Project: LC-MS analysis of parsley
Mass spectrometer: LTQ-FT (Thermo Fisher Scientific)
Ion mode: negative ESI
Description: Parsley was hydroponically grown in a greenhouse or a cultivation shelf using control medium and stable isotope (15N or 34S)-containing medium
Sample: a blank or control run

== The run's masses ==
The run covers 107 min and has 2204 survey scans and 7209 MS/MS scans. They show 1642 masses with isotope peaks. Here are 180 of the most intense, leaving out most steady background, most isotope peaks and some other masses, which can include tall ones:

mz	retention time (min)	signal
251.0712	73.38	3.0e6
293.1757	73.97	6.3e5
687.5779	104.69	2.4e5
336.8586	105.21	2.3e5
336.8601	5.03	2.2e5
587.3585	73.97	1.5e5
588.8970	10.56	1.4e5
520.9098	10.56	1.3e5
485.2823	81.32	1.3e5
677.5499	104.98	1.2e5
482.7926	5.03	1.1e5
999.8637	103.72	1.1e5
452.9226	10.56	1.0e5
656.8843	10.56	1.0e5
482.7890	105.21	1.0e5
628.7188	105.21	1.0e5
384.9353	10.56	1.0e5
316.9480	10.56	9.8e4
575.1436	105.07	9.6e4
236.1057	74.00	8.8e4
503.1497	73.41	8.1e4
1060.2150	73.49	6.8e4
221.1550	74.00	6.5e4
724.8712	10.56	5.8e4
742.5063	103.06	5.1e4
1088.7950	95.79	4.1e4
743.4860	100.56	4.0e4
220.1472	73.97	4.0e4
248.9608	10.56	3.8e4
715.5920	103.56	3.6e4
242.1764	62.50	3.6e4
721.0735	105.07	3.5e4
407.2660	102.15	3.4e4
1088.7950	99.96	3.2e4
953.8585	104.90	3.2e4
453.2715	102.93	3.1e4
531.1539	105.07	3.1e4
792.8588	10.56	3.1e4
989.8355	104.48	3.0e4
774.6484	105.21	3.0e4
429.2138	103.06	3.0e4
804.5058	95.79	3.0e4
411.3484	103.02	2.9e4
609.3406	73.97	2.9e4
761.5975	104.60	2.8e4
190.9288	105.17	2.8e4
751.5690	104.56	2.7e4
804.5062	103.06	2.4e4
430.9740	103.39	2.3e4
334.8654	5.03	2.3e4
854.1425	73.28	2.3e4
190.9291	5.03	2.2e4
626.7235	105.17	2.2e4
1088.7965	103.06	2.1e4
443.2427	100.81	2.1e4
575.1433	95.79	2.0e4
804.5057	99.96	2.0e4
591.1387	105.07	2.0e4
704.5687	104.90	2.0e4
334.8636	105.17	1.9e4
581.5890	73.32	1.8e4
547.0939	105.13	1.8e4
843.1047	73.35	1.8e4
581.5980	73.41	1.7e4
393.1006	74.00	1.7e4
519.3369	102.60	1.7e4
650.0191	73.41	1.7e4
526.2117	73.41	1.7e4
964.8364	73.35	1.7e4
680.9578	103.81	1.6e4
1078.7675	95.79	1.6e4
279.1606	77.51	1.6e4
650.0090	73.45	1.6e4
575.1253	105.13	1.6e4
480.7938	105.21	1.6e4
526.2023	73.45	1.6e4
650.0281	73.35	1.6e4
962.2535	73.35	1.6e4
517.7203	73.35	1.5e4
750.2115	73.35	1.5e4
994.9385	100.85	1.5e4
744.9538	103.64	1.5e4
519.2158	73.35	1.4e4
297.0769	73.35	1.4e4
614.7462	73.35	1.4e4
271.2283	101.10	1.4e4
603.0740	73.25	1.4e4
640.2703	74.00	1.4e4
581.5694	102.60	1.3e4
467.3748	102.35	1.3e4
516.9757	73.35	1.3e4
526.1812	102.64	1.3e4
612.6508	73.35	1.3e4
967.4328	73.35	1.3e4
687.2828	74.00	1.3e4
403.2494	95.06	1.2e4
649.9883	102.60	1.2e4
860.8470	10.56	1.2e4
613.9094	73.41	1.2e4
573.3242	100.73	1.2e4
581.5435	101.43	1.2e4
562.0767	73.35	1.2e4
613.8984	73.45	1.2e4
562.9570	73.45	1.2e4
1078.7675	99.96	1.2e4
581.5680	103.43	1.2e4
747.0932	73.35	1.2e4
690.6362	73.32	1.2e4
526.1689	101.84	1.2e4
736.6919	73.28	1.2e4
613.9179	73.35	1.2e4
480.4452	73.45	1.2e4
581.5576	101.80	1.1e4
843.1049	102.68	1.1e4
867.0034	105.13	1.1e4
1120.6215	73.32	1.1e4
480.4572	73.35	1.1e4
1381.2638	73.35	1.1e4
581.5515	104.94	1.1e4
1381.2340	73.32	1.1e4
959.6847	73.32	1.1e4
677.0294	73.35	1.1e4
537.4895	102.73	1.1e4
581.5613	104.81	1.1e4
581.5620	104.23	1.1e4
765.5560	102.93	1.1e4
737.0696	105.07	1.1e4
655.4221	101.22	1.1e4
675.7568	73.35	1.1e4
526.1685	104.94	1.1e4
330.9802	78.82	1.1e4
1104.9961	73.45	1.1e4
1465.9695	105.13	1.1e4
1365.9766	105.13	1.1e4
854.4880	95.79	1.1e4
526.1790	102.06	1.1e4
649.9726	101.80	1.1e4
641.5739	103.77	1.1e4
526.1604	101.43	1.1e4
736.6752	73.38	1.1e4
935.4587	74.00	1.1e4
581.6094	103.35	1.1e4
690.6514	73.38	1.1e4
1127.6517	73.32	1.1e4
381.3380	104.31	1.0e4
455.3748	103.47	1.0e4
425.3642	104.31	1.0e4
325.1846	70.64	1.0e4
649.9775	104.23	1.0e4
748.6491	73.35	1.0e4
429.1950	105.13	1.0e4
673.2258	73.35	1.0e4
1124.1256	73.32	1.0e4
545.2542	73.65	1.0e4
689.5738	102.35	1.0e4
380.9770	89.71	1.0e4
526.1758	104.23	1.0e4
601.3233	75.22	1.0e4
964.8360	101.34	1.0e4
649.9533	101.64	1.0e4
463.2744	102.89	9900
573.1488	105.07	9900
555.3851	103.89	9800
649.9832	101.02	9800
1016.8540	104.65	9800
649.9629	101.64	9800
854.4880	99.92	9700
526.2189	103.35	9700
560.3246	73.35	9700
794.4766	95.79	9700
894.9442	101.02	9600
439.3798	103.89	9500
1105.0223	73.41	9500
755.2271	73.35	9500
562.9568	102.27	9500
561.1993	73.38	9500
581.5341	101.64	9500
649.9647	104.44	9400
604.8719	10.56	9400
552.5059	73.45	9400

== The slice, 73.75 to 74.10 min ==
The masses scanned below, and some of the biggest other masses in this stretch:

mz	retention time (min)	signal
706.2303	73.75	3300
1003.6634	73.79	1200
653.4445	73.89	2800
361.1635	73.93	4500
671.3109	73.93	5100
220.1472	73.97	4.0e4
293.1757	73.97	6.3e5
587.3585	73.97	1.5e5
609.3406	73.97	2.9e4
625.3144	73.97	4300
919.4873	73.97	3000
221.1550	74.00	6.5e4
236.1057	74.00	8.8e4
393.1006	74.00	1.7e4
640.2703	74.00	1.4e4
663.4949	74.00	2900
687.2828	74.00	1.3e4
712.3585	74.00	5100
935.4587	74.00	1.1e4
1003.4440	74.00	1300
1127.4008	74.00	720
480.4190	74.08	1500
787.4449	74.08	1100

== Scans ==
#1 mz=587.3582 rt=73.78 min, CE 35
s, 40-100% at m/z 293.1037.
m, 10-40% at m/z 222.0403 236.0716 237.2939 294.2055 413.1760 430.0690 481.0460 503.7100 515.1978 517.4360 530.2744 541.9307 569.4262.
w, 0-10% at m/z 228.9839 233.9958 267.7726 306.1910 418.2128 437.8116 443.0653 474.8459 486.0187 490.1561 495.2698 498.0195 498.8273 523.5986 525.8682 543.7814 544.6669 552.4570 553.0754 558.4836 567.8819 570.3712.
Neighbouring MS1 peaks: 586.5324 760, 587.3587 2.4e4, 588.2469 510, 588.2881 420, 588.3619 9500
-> Best ion formula, uncertain: C34H51O8-. Much of the strong signal is not assigned to this ion.

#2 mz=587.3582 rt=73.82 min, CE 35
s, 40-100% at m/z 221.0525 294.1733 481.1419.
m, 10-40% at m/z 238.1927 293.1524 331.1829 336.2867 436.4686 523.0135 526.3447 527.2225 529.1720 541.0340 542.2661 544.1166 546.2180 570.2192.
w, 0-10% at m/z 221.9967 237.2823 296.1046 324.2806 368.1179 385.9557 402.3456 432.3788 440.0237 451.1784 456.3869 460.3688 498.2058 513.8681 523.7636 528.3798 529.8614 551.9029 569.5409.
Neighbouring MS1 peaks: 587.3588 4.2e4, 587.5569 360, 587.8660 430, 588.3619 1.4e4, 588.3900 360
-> Best ion formula, uncertain: C34H51O8-. A better scan would help confirm this. Much of the strong signal is not assigned to this ion.

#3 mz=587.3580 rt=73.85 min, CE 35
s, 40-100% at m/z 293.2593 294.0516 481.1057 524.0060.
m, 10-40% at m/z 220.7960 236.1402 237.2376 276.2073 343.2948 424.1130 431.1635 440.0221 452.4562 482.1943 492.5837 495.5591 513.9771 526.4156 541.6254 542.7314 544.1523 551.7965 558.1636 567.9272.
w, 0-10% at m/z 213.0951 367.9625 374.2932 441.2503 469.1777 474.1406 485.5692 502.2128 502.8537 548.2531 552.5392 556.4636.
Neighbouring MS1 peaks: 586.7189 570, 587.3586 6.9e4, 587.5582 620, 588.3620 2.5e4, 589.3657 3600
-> Best ion formula, uncertain: C34H51O8-. A better scan would help confirm this. Much of the strong signal is not assigned to this ion.

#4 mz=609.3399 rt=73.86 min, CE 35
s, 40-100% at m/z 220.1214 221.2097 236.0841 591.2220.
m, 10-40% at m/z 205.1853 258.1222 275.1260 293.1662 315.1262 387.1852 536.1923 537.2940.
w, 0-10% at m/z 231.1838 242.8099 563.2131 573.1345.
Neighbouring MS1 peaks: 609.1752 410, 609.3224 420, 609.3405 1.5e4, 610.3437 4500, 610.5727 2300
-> Best ion formula, uncertain: C34H50NaO8-. Another ion of the same compound would help confirm this.

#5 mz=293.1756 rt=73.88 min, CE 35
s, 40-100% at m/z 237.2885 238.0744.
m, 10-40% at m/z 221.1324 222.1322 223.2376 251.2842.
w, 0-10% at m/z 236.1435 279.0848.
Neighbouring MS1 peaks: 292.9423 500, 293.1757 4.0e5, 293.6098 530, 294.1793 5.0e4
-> Best ion formula, uncertain: C17H25O4-. Much of the strong signal is not assigned to this ion.

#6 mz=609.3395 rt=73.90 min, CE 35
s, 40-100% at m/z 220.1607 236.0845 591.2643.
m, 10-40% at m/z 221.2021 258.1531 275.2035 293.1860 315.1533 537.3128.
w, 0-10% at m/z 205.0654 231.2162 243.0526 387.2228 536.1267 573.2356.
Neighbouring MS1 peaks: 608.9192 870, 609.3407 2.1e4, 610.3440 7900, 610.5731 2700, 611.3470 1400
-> Best ion formula, uncertain: C34H50NaO8-. Another ion of the same compound would help confirm this. Much of the strong signal is not assigned to this ion.

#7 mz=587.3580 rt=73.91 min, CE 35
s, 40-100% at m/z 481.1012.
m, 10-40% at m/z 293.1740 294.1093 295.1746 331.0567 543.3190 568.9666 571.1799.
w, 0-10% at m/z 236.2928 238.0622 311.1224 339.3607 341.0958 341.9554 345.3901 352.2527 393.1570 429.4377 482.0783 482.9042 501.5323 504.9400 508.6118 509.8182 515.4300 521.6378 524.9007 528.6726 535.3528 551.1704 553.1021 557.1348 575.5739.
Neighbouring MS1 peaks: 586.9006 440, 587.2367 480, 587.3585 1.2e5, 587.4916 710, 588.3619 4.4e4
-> Best ion formula, uncertain: C34H51O8-. A better scan would help confirm this. Much of the strong signal is not assigned to this ion.

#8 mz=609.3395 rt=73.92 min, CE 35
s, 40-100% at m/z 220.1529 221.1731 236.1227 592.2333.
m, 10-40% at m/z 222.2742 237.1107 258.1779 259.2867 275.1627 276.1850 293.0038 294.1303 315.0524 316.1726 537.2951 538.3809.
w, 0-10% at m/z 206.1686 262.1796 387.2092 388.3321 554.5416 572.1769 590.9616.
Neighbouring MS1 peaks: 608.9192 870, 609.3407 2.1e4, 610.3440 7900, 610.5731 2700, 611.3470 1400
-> Best ion formula, uncertain: C34H50NaO8-. Another ion of the same compound would help confirm this. Much of the strong signal is not assigned to this ion.

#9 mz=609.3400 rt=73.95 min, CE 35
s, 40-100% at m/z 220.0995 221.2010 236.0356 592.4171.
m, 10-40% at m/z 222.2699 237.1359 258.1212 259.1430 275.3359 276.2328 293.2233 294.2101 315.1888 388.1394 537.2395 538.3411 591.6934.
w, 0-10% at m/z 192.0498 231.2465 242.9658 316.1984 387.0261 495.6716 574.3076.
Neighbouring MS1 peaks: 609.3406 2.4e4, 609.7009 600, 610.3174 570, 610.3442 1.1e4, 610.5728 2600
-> Best ion formula, uncertain: C34H50NaO8-. Another ion of the same compound would help confirm this. Much of the strong signal is not assigned to this ion.

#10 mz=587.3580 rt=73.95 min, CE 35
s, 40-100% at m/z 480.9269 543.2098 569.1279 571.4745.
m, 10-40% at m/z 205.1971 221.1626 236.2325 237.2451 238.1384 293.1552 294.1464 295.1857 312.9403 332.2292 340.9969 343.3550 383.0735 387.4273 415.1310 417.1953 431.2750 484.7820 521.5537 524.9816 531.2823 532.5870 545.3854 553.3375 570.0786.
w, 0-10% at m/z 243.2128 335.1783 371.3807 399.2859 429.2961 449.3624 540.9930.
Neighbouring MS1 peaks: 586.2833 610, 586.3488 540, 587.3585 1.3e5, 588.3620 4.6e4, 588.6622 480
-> Best ion formula, uncertain: C34H51O8-. A better scan would help confirm this. Much of the strong signal is not assigned to this ion.

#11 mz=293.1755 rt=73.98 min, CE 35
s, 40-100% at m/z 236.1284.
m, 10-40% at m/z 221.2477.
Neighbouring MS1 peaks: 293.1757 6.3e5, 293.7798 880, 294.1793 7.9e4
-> Best ion formula, uncertain: C17H25O4-. A better scan would help confirm this. Much of the strong signal is not assigned to this ion.

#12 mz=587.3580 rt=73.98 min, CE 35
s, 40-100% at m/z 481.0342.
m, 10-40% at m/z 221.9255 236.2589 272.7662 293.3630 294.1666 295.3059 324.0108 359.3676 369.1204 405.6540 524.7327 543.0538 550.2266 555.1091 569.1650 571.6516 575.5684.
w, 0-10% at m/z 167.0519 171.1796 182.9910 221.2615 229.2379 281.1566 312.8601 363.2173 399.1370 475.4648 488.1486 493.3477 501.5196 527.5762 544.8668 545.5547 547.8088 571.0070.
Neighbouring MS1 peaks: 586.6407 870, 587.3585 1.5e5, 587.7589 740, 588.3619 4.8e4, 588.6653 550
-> Best ion formula, uncertain: C34H51O8-. A better scan would help confirm this. Much of the strong signal is not assigned to this ion.

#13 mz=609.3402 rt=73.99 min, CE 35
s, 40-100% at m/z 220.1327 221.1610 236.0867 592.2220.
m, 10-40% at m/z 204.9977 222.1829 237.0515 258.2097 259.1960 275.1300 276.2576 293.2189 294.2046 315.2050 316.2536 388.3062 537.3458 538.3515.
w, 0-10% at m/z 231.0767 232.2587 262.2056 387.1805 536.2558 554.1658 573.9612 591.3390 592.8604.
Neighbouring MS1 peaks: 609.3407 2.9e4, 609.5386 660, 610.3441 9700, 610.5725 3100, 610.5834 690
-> Best ion formula, uncertain: C34H50NaO8-. Another ion of the same compound would help confirm this. Much of the strong signal is not assigned to this ion.

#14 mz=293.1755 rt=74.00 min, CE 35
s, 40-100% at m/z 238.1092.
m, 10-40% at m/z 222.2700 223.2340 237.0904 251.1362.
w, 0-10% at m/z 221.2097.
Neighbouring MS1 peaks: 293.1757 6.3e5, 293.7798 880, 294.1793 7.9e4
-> Best ion formula, uncertain: C17H25O4-. Much of the strong signal is not assigned to this ion.

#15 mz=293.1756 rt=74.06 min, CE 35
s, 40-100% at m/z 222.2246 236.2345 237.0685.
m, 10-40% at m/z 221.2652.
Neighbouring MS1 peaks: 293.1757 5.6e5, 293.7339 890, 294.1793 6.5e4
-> Best ion formula, uncertain: C17H25O4-. Much of the strong signal is not assigned to this ion.

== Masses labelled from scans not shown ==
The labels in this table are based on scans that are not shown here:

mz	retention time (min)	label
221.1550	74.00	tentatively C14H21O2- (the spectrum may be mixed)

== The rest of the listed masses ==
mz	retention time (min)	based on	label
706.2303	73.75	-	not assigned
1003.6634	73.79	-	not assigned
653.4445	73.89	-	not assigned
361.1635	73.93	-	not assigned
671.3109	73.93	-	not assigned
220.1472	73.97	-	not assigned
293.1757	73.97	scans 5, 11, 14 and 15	tentatively C17H25O4- (the spectrum may be mixed)
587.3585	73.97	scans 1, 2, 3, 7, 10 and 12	tentatively C34H51O8- (the spectrum may be mixed)
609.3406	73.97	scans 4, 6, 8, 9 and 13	tentatively C34H50NaO8-
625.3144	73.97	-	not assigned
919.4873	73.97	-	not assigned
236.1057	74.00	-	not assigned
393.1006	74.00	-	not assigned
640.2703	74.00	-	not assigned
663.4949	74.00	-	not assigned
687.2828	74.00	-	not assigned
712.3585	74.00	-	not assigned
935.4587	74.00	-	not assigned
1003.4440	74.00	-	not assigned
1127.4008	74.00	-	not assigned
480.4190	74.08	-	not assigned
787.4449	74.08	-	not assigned